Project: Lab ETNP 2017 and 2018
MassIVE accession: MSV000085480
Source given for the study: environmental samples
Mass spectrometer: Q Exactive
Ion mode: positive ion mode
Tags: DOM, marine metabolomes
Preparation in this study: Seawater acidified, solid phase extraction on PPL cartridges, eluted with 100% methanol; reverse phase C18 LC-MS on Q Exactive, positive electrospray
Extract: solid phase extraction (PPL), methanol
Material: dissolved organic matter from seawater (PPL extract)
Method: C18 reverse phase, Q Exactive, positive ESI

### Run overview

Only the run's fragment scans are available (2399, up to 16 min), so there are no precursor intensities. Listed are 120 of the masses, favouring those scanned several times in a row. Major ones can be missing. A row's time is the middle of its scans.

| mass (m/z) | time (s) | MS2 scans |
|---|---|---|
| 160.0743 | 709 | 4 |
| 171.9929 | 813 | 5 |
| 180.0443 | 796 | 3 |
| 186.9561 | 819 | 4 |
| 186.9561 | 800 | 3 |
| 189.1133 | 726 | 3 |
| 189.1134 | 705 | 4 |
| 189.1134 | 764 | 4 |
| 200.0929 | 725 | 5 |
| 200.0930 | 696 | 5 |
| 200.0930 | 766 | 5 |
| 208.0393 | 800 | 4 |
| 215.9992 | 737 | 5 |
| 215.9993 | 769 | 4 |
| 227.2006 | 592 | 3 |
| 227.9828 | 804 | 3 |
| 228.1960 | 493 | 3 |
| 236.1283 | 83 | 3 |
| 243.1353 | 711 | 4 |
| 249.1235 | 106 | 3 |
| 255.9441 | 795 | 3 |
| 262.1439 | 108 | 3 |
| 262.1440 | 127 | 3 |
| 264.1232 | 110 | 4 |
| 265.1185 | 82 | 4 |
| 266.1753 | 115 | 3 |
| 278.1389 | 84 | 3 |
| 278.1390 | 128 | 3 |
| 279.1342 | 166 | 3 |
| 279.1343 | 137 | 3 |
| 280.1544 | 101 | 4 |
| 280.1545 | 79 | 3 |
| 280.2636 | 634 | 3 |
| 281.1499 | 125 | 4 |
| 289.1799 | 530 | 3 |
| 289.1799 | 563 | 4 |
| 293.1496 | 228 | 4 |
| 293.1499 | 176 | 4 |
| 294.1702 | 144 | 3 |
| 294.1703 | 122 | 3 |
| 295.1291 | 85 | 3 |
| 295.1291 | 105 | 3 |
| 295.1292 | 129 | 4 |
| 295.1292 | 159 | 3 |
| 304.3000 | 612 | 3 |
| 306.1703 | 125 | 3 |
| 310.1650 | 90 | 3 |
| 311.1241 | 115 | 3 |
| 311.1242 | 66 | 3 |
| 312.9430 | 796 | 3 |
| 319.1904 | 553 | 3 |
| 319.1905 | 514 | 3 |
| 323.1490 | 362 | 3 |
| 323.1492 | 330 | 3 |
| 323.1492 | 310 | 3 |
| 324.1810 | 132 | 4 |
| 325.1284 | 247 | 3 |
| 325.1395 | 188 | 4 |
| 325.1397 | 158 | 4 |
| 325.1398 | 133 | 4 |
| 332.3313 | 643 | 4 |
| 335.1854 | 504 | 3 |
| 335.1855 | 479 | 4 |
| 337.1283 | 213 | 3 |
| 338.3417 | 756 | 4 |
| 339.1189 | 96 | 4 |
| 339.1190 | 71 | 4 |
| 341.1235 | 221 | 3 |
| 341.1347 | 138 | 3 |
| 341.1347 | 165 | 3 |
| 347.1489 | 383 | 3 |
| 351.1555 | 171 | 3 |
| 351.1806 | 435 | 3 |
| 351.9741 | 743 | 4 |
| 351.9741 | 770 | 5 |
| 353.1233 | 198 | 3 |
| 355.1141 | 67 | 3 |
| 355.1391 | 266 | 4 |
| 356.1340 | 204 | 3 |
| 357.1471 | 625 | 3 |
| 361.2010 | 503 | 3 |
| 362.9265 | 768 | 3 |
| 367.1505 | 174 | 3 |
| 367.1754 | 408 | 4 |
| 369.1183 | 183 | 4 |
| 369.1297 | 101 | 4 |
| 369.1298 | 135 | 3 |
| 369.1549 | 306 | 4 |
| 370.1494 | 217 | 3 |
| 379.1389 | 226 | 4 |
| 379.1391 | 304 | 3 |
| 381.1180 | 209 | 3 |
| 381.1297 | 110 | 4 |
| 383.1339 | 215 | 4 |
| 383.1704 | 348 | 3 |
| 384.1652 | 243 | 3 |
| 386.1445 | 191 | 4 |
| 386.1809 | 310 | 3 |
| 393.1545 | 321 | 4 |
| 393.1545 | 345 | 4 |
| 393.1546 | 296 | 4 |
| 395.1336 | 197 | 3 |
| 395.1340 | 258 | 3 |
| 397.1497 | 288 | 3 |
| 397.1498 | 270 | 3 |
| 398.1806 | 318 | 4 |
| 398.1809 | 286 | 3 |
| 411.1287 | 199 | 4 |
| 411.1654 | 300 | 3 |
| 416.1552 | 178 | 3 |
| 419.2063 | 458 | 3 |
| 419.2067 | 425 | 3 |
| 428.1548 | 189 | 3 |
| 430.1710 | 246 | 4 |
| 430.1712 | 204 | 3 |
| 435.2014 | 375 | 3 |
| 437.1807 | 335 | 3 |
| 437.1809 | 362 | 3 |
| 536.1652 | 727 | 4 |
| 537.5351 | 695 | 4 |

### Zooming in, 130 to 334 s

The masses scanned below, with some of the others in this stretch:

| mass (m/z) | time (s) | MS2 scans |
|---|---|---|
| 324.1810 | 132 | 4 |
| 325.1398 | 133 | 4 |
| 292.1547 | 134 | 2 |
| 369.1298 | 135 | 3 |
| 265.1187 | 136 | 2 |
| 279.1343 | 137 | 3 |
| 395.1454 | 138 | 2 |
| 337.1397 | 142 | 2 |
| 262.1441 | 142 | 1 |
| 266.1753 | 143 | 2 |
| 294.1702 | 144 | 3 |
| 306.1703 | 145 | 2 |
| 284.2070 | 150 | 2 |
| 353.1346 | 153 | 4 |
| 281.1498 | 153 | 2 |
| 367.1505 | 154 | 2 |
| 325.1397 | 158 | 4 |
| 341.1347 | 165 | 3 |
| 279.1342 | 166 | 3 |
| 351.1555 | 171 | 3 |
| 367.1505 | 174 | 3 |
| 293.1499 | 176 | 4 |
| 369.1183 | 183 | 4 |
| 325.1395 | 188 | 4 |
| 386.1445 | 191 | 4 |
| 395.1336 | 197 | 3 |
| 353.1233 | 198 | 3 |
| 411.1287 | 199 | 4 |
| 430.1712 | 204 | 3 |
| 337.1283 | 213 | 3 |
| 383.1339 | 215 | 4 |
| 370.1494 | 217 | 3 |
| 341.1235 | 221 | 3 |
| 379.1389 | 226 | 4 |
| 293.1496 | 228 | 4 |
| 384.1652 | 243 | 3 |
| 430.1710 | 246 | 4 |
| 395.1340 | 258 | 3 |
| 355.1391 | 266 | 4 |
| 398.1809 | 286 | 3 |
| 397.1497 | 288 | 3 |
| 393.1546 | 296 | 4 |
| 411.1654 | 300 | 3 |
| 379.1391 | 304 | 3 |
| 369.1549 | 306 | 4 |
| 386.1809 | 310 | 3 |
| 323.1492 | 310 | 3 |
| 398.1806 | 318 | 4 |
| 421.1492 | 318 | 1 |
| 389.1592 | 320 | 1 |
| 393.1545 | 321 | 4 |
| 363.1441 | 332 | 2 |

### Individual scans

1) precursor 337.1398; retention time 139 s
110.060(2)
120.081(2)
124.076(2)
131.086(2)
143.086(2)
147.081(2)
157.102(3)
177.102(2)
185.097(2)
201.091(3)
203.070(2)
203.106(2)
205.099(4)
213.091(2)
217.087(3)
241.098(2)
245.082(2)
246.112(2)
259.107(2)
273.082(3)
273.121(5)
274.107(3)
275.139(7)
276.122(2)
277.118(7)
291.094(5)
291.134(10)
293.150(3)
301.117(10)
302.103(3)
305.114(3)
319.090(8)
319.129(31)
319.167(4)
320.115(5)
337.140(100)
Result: C16H21N2O6+; most likely C16H20N2O6 as [M+H]+. No structure assigned.
Peak assignments:
- 110.060 C6H8NO+
- 120.081 C8H10N+
- 124.076 C7H10NO+
- 131.086 C10H11+
- 143.086 C11H11+ (loss of C5H10N2O6)
- 147.081 C10H11O+ (loss of C6H10N2O5)
- 157.102 C12H13+ (loss of C4H8N2O6)
- 177.102 C10H13N2O+ (loss of C6H8O5)
- 185.097 C13H13O+ (loss of C3H8N2O5)
- 201.091 C13H13O2+ (loss of C3H8N2O4)
- 203.070 C12H11O3+ (loss of C4H10N2O3)
- 203.106 C13H15O2+ (loss of C3H6N2O4)
- 213.091 C14H13O2+ (loss of C2H8N2O4)
- 217.087 C13H13O3+ (loss of C3H8N2O3)
- 241.098 C14H13N2O2+
- 245.082 C14H13O4+ (loss of C2H8N2O2)
- 246.112 C14H16NO3+ (loss of C2H5NO3)
- 273.121 C12H19NO6+•
- 274.107 C15H16NO4+ (loss of CH5NO2)
- 275.139 C15H19N2O3+ (loss of CH2O3)
- 277.118 C14H17N2O4+ (loss of C2H4O2)
- 291.134 C15H19N2O4+ (loss of CH2O2)
- 293.150 C15H21N2O4+ (loss of CO2)
- 302.103 C16H16NO5+ (loss of H2O + NH3)
- 305.114 C15H17N2O5+ (loss of CH4O)
- 319.129 C16H19N2O5+ (loss of H2O)
- 337.140 precursor

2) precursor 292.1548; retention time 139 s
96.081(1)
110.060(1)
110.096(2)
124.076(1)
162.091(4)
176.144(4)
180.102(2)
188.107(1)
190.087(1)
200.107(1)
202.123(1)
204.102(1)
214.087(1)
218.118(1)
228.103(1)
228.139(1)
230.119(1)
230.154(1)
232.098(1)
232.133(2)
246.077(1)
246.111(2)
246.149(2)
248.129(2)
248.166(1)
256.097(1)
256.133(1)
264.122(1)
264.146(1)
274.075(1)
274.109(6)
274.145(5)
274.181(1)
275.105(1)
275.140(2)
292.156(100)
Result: C16H22NO4+; most likely C16H21NO4 as [M+H]+. No structure assigned.
Peak assignments:
- 96.081 C6H10N+ (loss of C10H12O4)
- 110.060 C6H8NO+ (loss of C10H14O3)
- 110.096 C7H12N+ (loss of C9H10O4)
- 124.076 C7H10NO+ (loss of C9H12O3)
- 162.091 C10H12NO+ (loss of C6H10O3)
- 176.144 C12H18N+ (loss of C4H4O4)
- 180.102 C10H14NO2+ (loss of C6H8O2)
- 188.107 C12H14NO+ (loss of C4H8O3)
- 190.087 C11H12NO2+ (loss of C5H10O2)
- 200.107 C13H14NO+ (loss of C3H8O3)
- 202.123 C13H16NO+ (loss of C3H6O3)
- 204.102 C12H14NO2+ (loss of C4H8O2)
- 214.087 C13H12NO2+
- 218.118 C13H16NO2+ (loss of C3H6O2)
- 228.103 C14H14NO2+
- 228.139 C15H18NO+ (loss of CH2O2 + H2O)
- 230.119 C14H16NO2+ (loss of C2H6O2)
- 230.154 C15H20NO+ (loss of CH2O3)
- 232.098 C13H14NO3+ (loss of C3H8O)
- 232.133 C14H18NO2+ (loss of C2H4O2)
- 246.149 C15H20NO2+ (loss of CH2O2)
- 248.129 C14H18NO3+ (loss of C2H4O)
- 256.133 C16H18NO2+ (loss of 2 H2O)
- 264.122 C14H18NO4+ (loss of C2H4)
- 292.156 precursor

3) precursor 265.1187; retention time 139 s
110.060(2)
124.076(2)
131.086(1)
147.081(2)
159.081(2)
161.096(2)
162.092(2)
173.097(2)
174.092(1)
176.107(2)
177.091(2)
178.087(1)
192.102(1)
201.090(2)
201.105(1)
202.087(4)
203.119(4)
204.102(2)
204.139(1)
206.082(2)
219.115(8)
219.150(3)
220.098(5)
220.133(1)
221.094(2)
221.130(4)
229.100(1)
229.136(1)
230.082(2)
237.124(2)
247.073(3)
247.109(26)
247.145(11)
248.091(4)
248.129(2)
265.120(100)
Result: Tentative composition C13H17N2O4+.
Peak assignments:
- 110.060 C6H8NO+ (loss of C7H9NO3)
- 124.076 C7H10NO+ (loss of C6H7NO3)
- 131.086 C10H11+ (loss of C3H6N2O4)
- 147.081 C10H11O+ (loss of C3H6N2O3)
- 159.081 C11H11O+ (loss of C2H6N2O3)
- 161.096 C11H13O+ (loss of C2H4N2O3)
- 162.092 C10H12NO+ (loss of C3H5NO3)
- 173.097 C12H13O+ (loss of CH4N2O3)
- 174.092 C11H12NO+ (loss of C2H5NO3)
- 176.107 C11H14NO+ (loss of C2H3NO3)
- 177.091 C11H13O2+ (loss of C2H4N2O2)
- 192.102 C11H14NO2+ (loss of C2H3NO2)
- 202.087 C12H12NO2+ (loss of CH5NO2)
- 203.119 C12H15N2O+ (loss of CH2O3)
- 204.102 C12H14NO2+ (loss of CH3NO2)
- 206.082 C11H12NO3+ (loss of C2H5NO)
- 220.098 C12H14NO3+ (loss of CH3NO)
- 221.130 C12H17N2O2+ (loss of CO2)
- 230.082 C13H12NO3+ (loss of H2O + NH3)
- 237.124 C12H17N2O3+ (loss of CO)
- 247.109 C13H15N2O3+ (loss of H2O)
- 265.120 precursor

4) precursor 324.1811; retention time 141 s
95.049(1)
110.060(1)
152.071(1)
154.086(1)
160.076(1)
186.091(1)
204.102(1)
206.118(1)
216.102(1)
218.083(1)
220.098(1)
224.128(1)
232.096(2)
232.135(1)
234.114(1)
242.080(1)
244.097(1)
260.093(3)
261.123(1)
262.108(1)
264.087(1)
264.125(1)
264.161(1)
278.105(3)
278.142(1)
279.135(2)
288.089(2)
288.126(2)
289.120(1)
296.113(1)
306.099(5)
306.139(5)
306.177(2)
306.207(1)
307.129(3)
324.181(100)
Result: Tentative composition C17H26NO5+. A better scan would help confirm this.

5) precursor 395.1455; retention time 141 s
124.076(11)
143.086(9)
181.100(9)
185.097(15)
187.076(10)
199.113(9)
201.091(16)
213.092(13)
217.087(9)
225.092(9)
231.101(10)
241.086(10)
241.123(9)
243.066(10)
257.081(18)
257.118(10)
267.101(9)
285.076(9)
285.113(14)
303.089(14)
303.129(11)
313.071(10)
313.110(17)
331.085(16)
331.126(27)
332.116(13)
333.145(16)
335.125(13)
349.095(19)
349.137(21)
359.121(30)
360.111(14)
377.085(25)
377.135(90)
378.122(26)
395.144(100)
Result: Tentative composition C18H23N2O8+. A better scan would help confirm this.
Peak assignments:
- 124.076 C7H10NO+
- 143.086 C11H11+
- 181.100 C14H13+
- 185.097 C13H13O+
- 187.076 C12H11O2+
- 199.113 C14H15O+ (loss of C4H8N2O7)
- 201.091 C13H13O2+ (loss of C5H10N2O6)
- 213.092 C14H13O2+ (loss of C4H10N2O6)
- 217.087 C13H13O3+ (loss of C5H10N2O5)
- 225.092 C15H13O2+ (loss of C3H10N2O6)
- 231.101 C14H15O3+ (loss of C4H8N2O5)
- 241.086 C15H13O3+ (loss of C3H10N2O5)
- 241.123 C16H17O2+ (loss of C2H6N2O6)
- 243.066 C14H11O4+ (loss of C4H12N2O4)
- 257.081 C15H13O4+ (loss of C3H10N2O4)
- 257.118 C16H17O3+ (loss of C2H6N2O5)
- 267.101 C17H15O3+
- 285.076 C16H13O5+
- 285.113 C17H17O4+ (loss of CH6N2O4)
- 313.071 C17H13O6+
- 331.126 C14H21NO8+•
- 333.145 C17H21N2O5+ (loss of CH2O3)
- 335.125 C16H19N2O6+ (loss of C2H4O2)
- 377.135 C18H21N2O7+ (loss of H2O)
- 395.144 precursor

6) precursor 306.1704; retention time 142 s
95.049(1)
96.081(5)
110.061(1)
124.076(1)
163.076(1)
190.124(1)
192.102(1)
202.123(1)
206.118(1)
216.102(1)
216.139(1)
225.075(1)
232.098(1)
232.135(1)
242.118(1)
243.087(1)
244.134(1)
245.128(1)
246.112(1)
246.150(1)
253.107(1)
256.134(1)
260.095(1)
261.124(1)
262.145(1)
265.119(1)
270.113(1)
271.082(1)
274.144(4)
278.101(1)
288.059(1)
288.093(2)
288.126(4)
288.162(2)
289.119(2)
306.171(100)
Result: C17H24NO4+; most likely C17H23NO4 as [M+H]+. No structure assigned.
Peak assignments:
- 95.049 C6H7O+
- 96.081 C6H10N+
- 110.061 C6H8NO+ (loss of C11H16O3)
- 124.076 C7H10NO+ (loss of C10H14O3)
- 163.076 C10H11O2+ (loss of C7H13NO2)
- 192.102 C11H14NO2+ (loss of C6H10O2)
- 202.123 C13H16NO+ (loss of C4H8O3)
- 206.118 C12H16NO2+ (loss of C5H8O2)
- 216.102 C13H14NO2+ (loss of C4H10O2)
- 216.139 C14H18NO+ (loss of C3H6O3)
- 232.098 C13H14NO3+ (loss of C4H10O)
- 242.118 C15H16NO2+
- 244.134 C15H18NO2+ (loss of C2H6O2)
- 246.112 C14H16NO3+ (loss of C3H8O)
- 246.150 C15H20NO2+ (loss of C2H4O2)
- 256.134 C16H18NO2+
- 262.145 C15H20NO3+ (loss of C2H4O)
- 274.144 C16H20NO3+ (loss of CH4O)
- 306.171 precursor

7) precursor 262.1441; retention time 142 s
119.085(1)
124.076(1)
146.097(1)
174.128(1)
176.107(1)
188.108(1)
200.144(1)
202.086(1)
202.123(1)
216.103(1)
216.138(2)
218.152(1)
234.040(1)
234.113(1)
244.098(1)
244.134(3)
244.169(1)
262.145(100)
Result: Tentatively O=C1C=C2C(CCN3C(=O)CC4CCCCC243)CO1 (C15H19NO3, [M+H]+).
Peak assignments:
- 119.085 C9H11+ (loss of C6H9NO3)
- 124.076 C7H10NO+ (loss of C8H10O2)
- 146.097 C10H12N+ (loss of C5H8O3)
- 174.128 C12H16N+ (loss of C3H4O3)
- 176.107 C11H14NO+ (loss of C4H6O2)
- 188.108 C12H14NO+ (loss of C3H6O2)
- 200.144 C14H18N+ (loss of CH2O3)
- 202.086 C12H12NO2+ (loss of C3H8O)
- 202.123 C13H16NO+ (loss of C2H4O2)
- 216.138 C14H18NO+ (loss of CH2O2)
- 234.113 C13H16NO3+ (loss of C2H4)
- 244.134 C15H18NO2+ (loss of H2O)
- 262.145 precursor
Possible structures for C15H19NO3 [M+H]+ (probability):
- O=C1C=C2C(CCN3C(=O)CC4CCCCC243)CO1, p=0.53
- CC1=C2CC34OC3(C)CC3NC34C(C)CC2OC1=O, p=0.12
- O=C1C=C2CCN3C(=O)CC4CCCCC43C2CO1, p=0.06
- something else, p=0.29

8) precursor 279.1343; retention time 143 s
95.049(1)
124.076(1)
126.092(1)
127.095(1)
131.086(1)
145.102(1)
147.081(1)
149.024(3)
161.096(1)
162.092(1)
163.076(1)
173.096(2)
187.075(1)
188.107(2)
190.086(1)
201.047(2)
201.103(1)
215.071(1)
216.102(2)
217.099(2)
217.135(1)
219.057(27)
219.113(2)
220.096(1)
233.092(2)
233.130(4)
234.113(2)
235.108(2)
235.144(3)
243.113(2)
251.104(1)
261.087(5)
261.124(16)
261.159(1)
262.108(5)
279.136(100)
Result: Mass differences fit NH3 to 262.108, H2O to 261.124, CO2 to 235.144, CH2O2 to 233.130.

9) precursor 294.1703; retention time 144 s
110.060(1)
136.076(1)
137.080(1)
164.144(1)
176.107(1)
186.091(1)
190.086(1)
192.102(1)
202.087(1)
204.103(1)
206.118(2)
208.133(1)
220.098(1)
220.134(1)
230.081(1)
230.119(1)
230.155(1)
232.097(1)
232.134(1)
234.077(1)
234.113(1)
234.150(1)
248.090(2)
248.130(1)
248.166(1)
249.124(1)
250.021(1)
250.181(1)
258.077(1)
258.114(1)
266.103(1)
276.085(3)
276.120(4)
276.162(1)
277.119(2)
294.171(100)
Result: Tentative composition C16H24NO4+.

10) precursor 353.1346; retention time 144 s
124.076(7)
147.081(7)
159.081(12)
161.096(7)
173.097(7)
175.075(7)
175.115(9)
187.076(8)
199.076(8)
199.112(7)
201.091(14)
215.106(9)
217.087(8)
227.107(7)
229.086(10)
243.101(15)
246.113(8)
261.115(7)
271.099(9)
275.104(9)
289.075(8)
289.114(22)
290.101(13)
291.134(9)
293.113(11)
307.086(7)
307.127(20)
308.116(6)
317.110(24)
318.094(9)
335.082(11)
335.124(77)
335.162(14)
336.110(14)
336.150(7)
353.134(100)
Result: Tentative composition C16H21N2O7+.
Peak assignments:
- 124.076 C7H10NO+
- 147.081 C10H11O+
- 159.081 C11H11O+ (loss of C5H10N2O6)
- 161.096 C11H13O+ (loss of C5H8N2O6)
- 173.097 C12H13O+ (loss of C4H8N2O6)
- 175.075 C11H11O2+ (loss of C5H10N2O5)
- 187.076 C12H11O2+ (loss of C4H10N2O5)
- 199.076 C13H11O2+ (loss of C3H10N2O5)
- 199.112 C14H15O+ (loss of C2H6N2O6)
- 201.091 C13H13O2+ (loss of C3H8N2O5)
- 215.106 C14H15O2+ (loss of C2H6N2O5)
- 217.087 C13H13O3+ (loss of C3H8N2O4)
- 227.107 C15H15O2+ (loss of CH6N2O5)
- 229.086 C14H13O3+ (loss of C2H8N2O4)
- 243.101 C15H15O3+ (loss of CH6N2O4)
- 246.113 C14H16NO3+ (loss of C2H5NO4)
- 275.104 C14H15N2O4+ (loss of C2H6O3)
- 291.134 C15H19N2O4+ (loss of CH2O3)
- 293.113 C14H17N2O5+ (loss of C2H4O2)
- 335.124 C16H19N2O6+ (loss of H2O)
- 353.134 precursor

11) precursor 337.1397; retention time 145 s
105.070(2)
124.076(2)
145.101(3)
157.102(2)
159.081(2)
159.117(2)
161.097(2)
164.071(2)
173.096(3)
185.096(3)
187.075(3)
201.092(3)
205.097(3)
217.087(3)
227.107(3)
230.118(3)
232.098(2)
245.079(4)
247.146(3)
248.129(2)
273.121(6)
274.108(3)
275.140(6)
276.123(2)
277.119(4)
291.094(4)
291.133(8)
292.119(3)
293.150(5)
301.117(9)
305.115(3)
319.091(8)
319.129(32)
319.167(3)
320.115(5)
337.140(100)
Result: Tentative composition C16H21N2O6+.
Peak assignments:
- 105.070 C8H9+
- 124.076 C7H10NO+
- 145.101 C11H13+ (loss of C5H8N2O6)
- 157.102 C12H13+ (loss of C4H8N2O6)
- 159.081 C11H11O+ (loss of C5H10N2O5)
- 159.117 C12H15+ (loss of C4H6N2O6)
- 161.097 C11H13O+ (loss of C5H8N2O5)
- 164.071 C9H10NO2+ (loss of C7H11NO4)
- 173.096 C12H13O+ (loss of C4H8N2O5)
- 185.096 C13H13O+ (loss of C3H8N2O5)
- 187.075 C12H11O2+ (loss of C4H10N2O4)
- 201.092 C13H13O2+ (loss of C3H8N2O4)
- 205.097 C11H13N2O2+ (loss of C5H8O4)
- 217.087 C13H13O3+ (loss of C3H8N2O3)
- 227.107 C15H15O2+ (loss of CH6N2O4)
- 230.118 C14H16NO2+ (loss of C2H5NO4)
- 232.098 C13H14NO3+ (loss of C3H7NO3)
- 248.129 C14H18NO3+ (loss of C2H3NO3)
- 273.121 C12H19NO6+•
- 274.108 C15H16NO4+ (loss of CH5NO2)
- 276.123 C15H18NO4+ (loss of CH3NO2)
- 277.119 C14H17N2O4+ (loss of C2H4O2)
- 292.119 C15H18NO5+ (loss of CH3NO)
- 293.150 C15H21N2O4+ (loss of CO2)
- 319.129 C16H19N2O5+ (loss of H2O)
- 337.140 precursor

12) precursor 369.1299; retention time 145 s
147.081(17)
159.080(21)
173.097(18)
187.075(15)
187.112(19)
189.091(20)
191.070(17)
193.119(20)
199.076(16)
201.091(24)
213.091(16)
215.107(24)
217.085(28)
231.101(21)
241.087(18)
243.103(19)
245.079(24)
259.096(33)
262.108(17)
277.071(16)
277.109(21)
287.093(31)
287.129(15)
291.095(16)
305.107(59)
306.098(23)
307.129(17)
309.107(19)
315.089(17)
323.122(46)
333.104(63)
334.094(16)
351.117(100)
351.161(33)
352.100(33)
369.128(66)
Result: Mass differences fit H2O + NH3 to 334.094. Small ions: 159.080 C11H11O+.

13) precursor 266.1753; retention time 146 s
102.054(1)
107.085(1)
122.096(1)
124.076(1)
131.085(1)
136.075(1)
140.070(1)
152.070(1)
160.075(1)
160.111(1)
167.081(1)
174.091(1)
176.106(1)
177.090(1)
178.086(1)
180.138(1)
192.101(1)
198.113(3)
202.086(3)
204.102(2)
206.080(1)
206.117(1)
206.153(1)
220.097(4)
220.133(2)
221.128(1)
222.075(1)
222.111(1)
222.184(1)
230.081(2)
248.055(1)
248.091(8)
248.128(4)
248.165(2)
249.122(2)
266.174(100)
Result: Mass differences fit H2O to 248.165, C2H6O to 220.133, C5H8 to 198.113. Small ions: 136.075 C8H10NO+, 124.076 C7H10NO+, 107.085 C8H11+.

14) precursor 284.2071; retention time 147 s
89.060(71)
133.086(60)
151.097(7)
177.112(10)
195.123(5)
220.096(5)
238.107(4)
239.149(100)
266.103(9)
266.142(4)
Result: Tentatively 3,6,9,12,15-Pentaoxaheptadecan-1-ol, CCOCCOCCOCCOCCOCCO (C12H26O6, [M+NH4]+). Likely class: Organooxygen compounds.
Peak assignments:
- 89.060 C4H9O2+
- 133.086 C6H13O3+
- 151.097 C6H15O4+ (loss of C6H15NO2)
- 195.123 C8H19O5+ (loss of C4H11NO)
- 239.149 C10H23O6+ (loss of C2H7N)
Possible structures for C12H26O6 [M+NH4]+ (probability):
- 3,6,9,12,15-Pentaoxaheptadecan-1-ol, CCOCCOCCOCCOCCOCCO, p=0.53
- something else, p=0.47

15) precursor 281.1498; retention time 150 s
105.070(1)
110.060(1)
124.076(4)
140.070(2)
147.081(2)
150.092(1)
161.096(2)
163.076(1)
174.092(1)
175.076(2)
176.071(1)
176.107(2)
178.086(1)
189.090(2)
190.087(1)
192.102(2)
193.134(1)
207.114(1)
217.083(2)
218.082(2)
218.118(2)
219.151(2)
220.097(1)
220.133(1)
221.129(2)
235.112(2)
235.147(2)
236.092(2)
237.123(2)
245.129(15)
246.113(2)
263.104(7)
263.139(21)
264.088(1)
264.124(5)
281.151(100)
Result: The ion is C14H21N2O4+. A better scan would help confirm this.
Peak assignments:
- 105.070 C8H9+ (loss of C6H12N2O4)
- 110.060 C6H8NO+ (loss of C8H13NO3)
- 124.076 C7H10NO+ (loss of C7H11NO3)
- 140.070 C7H10NO2+ (loss of C7H11NO2)
- 147.081 C10H11O+ (loss of C4H10N2O3)
- 150.092 C9H12NO+ (loss of C5H9NO3)
- 161.096 C11H13O+ (loss of C3H8N2O3)
- 163.076 C10H11O2+ (loss of C4H10N2O2)
- 174.092 C11H12NO+ (loss of C3H9NO3)
- 175.076 C11H11O2+ (loss of C3H10N2O2)
- 176.071 C10H10NO2+ (loss of C4H11NO2)
- 176.107 C11H14NO+ (loss of C3H7NO3)
- 178.086 C10H12NO2+ (loss of C4H9NO2)
- 189.090 C12H13O2+ (loss of C2H8N2O2)
- 190.087 C11H12NO2+ (loss of C3H9NO2)
- 192.102 C11H14NO2+ (loss of C3H7NO2)
- 193.134 C11H17N2O+ (loss of C3H4O3)
- 218.082 C12H12NO3+
- 218.118 C13H16NO2+ (loss of CH5NO2)
- 220.097 C12H14NO3+ (loss of C2H7NO)
- 220.133 C13H18NO2+ (loss of CH3NO2)
- 221.129 C12H17N2O2+ (loss of C2H4O2)
- 236.092 C12H14NO4+ (loss of C2H7N)
- 237.123 C12H17N2O3+ (loss of C2H4O)
- 245.129 C14H17N2O2+ (loss of 2 H2O)
- 246.113 C14H16NO3+ (loss of H2O + NH3)
- 263.139 C14H19N2O3+ (loss of H2O)
- 264.124 C14H18NO4+ (loss of NH3)
- 281.151 precursor

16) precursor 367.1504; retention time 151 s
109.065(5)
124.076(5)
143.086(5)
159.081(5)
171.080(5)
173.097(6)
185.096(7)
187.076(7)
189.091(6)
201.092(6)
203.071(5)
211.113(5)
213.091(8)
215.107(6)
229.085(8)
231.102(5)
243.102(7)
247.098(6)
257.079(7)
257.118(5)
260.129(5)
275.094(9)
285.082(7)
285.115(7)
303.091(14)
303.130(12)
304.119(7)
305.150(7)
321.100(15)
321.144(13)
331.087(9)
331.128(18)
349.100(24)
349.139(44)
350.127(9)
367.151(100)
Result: The ion is C17H23N2O7+. A better scan would help confirm this.
Peak assignments:
- 109.065 C7H9O+
- 124.076 C7H10NO+
- 143.086 C11H11+
- 159.081 C11H11O+
- 171.080 C12H11O+ (loss of C5H12N2O6)
- 173.097 C12H13O+ (loss of C5H10N2O6)
- 185.096 C13H13O+ (loss of C4H10N2O6)
- 187.076 C12H11O2+ (loss of C5H12N2O5)
- 189.091 C12H13O2+ (loss of C5H10N2O5)
- 201.092 C13H13O2+ (loss of C4H10N2O5)
- 203.071 C12H11O3+ (loss of C5H12N2O4)
- 213.091 C14H13O2+ (loss of C3H10N2O5)
- 215.107 C14H15O2+ (loss of C3H8N2O5)
- 229.085 C14H13O3+ (loss of C3H10N2O4)
- 231.102 C14H15O3+ (loss of C3H8N2O4)
- 243.102 C15H15O3+ (loss of C2H8N2O4)
- 257.118 C16H17O3+ (loss of CH6N2O4)
- 260.129 C15H18NO3+ (loss of C2H5NO4)
- 304.119 C16H18NO5+ (loss of CH5NO2)
- 305.150 C16H21N2O4+ (loss of CH2O3)
- 321.144 C16H21N2O5+ (loss of CH2O2)
- 349.139 C17H21N2O6+ (loss of H2O)
- 367.151 precursor

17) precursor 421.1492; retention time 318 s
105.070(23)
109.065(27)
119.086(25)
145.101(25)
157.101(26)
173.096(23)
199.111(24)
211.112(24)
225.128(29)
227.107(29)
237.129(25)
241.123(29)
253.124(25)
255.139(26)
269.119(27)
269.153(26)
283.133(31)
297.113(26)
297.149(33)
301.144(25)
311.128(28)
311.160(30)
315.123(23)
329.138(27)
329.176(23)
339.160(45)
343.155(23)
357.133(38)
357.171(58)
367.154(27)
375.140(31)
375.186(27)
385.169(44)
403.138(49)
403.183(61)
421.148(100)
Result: Tentative composition C21H25O9+.
Peak assignments:
- 105.070 C8H9+
- 109.065 C7H9O+
- 119.086 C9H11+
- 145.101 C11H13+
- 157.101 C12H13+
- 173.096 C12H13O+
- 199.111 C14H15O+
- 211.112 C15H15O+
- 225.128 C16H17O+ (loss of C5H8O8)
- 227.107 C15H15O2+ (loss of C6H10O7)
- 241.123 C16H17O2+ (loss of C5H8O7)
- 253.124 C17H17O2+ (loss of C4H8O7)
- 255.139 C17H19O2+ (loss of C4H6O7)
- 269.153 C18H21O2+ (loss of C3H4O7)
- 283.133 C18H19O3+ (loss of C3H6O6)
- 297.113 C18H17O4+ (loss of C3H8O5)
- 297.149 C19H21O3+ (loss of C2H4O6)
- 301.144 C18H21O4+ (loss of C3H4O5)
- 311.128 C19H19O4+ (loss of C2H6O5)
- 315.123 C18H19O5+ (loss of C3H6O4)
- 329.138 C19H21O5+ (loss of C2H4O4)
- 357.133 C20H21O6+ (loss of CH2O2 + H2O)
- 403.138 C21H23O8+ (loss of H2O)
- 421.148 precursor

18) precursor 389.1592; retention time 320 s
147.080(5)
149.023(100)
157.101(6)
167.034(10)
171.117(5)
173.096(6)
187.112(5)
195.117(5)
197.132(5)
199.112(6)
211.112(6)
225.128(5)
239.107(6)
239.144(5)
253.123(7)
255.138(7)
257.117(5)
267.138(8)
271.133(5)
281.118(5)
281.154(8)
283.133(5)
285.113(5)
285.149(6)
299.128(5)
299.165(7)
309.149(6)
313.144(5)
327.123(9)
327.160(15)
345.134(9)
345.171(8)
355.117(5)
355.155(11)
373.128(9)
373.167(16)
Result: Tentative composition C21H25O7+. Another ion of the same compound would help confirm this.
Peak assignments:
- 147.080 C10H11O+
- 149.023 C8H5O3+
- 157.101 C12H13+
- 167.034 C8H7O4+
- 171.117 C13H15+
- 173.096 C12H13O+
- 187.112 C13H15O+
- 195.117 C15H15+ (loss of C6H10O7)
- 197.132 C15H17+ (loss of C6H8O7)
- 199.112 C14H15O+ (loss of C7H10O6)
- 211.112 C15H15O+ (loss of C6H10O6)
- 225.128 C16H17O+ (loss of C5H8O6)
- 239.107 C16H15O2+ (loss of C5H10O5)
- 239.144 C17H19O+ (loss of C4H6O6)
- 253.123 C17H17O2+ (loss of C4H8O5)
- 255.138 C17H19O2+ (loss of C4H6O5)
- 257.117 C16H17O3+ (loss of C5H8O4)
- 267.138 C18H19O2+ (loss of C3H6O5)
- 271.133 C17H19O3+ (loss of C4H6O4)
- 281.118 C18H17O3+ (loss of C3H8O4)
- 281.154 C19H21O2+ (loss of C2H4O5)
- 283.133 C18H19O3+ (loss of C3H6O4)
- 285.113 C17H17O4+ (loss of C4H8O3)
- 285.149 C18H21O3+ (loss of C3H4O4)
- 299.128 C18H19O4+ (loss of C3H6O3)
- 299.165 C19H23O3+ (loss of C2H2O4)
- 309.149 C20H21O3+ (loss of CH4O4)
- 313.144 C19H21O4+ (loss of C2H4O3)
- 327.123 C19H19O5+ (loss of C2H6O2)
- 327.160 C20H23O4+ (loss of CH2O3)
- 345.134 C19H21O6+ (loss of C2H4O)
- 345.171 C20H25O5+ (loss of CO2)
- 355.117 C20H19O6+
- 373.128 C20H21O7+ (loss of CH4)

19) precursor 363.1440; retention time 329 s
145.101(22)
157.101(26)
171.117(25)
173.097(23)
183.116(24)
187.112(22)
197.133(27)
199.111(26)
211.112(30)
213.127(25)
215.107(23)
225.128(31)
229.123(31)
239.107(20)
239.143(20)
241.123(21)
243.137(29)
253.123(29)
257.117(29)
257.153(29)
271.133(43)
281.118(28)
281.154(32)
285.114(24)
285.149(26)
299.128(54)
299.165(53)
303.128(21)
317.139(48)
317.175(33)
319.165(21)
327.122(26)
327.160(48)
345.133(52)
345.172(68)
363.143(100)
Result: C19H23O7+; most likely C19H22O7 as [M+H]+. No structure assigned.
Peak assignments:
- 145.101 C11H13+
- 157.101 C12H13+
- 171.117 C13H15+ (loss of C6H8O7)
- 173.097 C12H13O+ (loss of C7H10O6)
- 183.116 C14H15+ (loss of C5H8O7)
- 187.112 C13H15O+ (loss of C6H8O6)
- 197.133 C15H17+ (loss of C4H6O7)
- 199.111 C14H15O+ (loss of C5H8O6)
- 211.112 C15H15O+ (loss of C4H8O6)
- 213.127 C15H17O+ (loss of C4H6O6)
- 215.107 C14H15O2+ (loss of C5H8O5)
- 225.128 C16H17O+ (loss of C3H6O6)
- 229.123 C15H17O2+ (loss of C4H6O5)
- 239.107 C16H15O2+ (loss of C3H8O5)
- 239.143 C17H19O+ (loss of C2H4O6)
- 241.123 C16H17O2+ (loss of C3H6O5)
- 243.137 C16H19O2+ (loss of C3H4O5)
- 253.123 C17H17O2+ (loss of C2H6O5)
- 257.117 C16H17O3+ (loss of C3H6O4)
- 257.153 C17H21O2+ (loss of C2H2O5)
- 271.133 C17H19O3+ (loss of C2H4O4)
- 281.118 C18H17O3+
- 285.149 C18H21O3+ (loss of CH2O4)
- 299.128 C18H19O4+ (loss of CH2O2 + H2O)
- 317.139 C18H21O5+ (loss of CH2O2)
- 327.122 C19H19O5+ (loss of 2 H2O)
- 345.133 C19H21O6+ (loss of H2O)
- 363.143 precursor

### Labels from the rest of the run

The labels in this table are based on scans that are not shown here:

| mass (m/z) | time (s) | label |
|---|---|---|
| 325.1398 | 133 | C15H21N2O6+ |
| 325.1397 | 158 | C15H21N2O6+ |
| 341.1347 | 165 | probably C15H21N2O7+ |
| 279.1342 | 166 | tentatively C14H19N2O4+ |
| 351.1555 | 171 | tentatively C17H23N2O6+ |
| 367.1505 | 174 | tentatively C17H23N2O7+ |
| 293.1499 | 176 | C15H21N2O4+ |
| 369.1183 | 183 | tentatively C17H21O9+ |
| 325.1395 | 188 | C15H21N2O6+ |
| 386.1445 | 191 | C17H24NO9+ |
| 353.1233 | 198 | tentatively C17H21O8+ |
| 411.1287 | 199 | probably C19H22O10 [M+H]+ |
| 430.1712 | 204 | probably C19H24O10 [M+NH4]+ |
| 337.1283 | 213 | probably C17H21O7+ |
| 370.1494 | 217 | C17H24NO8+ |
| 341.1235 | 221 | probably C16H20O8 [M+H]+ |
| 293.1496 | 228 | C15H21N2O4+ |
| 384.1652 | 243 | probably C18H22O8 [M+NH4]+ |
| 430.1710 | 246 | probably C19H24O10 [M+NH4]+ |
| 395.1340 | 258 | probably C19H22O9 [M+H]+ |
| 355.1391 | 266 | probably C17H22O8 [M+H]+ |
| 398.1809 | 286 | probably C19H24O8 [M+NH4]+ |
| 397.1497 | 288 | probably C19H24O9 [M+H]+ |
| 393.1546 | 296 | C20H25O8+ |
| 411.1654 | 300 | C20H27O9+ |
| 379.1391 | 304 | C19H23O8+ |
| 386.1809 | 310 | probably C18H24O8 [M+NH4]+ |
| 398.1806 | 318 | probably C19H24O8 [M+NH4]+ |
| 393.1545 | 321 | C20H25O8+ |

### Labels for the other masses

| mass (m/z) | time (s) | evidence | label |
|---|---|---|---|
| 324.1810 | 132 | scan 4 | tentatively C17H26NO5+ |
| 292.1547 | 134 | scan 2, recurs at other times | probably C16H21NO4 [M+H]+ (perhaps background, or a peak's tail) |
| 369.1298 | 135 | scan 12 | unknown |
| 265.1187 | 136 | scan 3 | tentatively C13H17N2O4+ |
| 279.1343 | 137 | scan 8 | unknown |
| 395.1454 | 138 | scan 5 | tentatively C18H23N2O8+ |
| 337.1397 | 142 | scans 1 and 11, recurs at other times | probably C16H20N2O6 [M+H]+ (perhaps background, or a peak's tail) |
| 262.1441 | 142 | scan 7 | tentatively O=C1C=C2C(CCN3C(=O)CC4CCCCC243)CO1, C15H19NO3 [M+H]+ |
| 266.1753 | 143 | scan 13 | unknown |
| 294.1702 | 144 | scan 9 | tentatively C16H24NO4+ |
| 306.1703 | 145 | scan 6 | probably C17H23NO4 [M+H]+ |
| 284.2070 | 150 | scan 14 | tentatively 3,6,9,12,15-Pentaoxaheptadecan-1-ol, C12H26O6 [M+NH4]+, usually a lab contaminant |
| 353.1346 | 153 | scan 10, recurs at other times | tentatively C16H21N2O7+ (perhaps background, or a peak's tail) |
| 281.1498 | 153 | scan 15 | probably C14H21N2O4+ |
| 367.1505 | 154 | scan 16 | probably C17H23N2O7+ |
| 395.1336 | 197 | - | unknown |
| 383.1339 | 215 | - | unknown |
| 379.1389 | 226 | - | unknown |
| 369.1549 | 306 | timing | probably [M+H]+ of the molecule that gives 386.1809 (C18H24O8) |
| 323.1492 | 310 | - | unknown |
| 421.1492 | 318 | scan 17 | tentatively C21H25O9+ |
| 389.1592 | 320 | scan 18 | tentatively C21H25O7+ |
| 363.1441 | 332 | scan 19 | probably C19H22O7 [M+H]+ |

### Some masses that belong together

- At 310 s, 2 masses probably come from one molecule, C18H24O8: 386.1809 [M+NH4]+ and 369.1549 [M+H]+.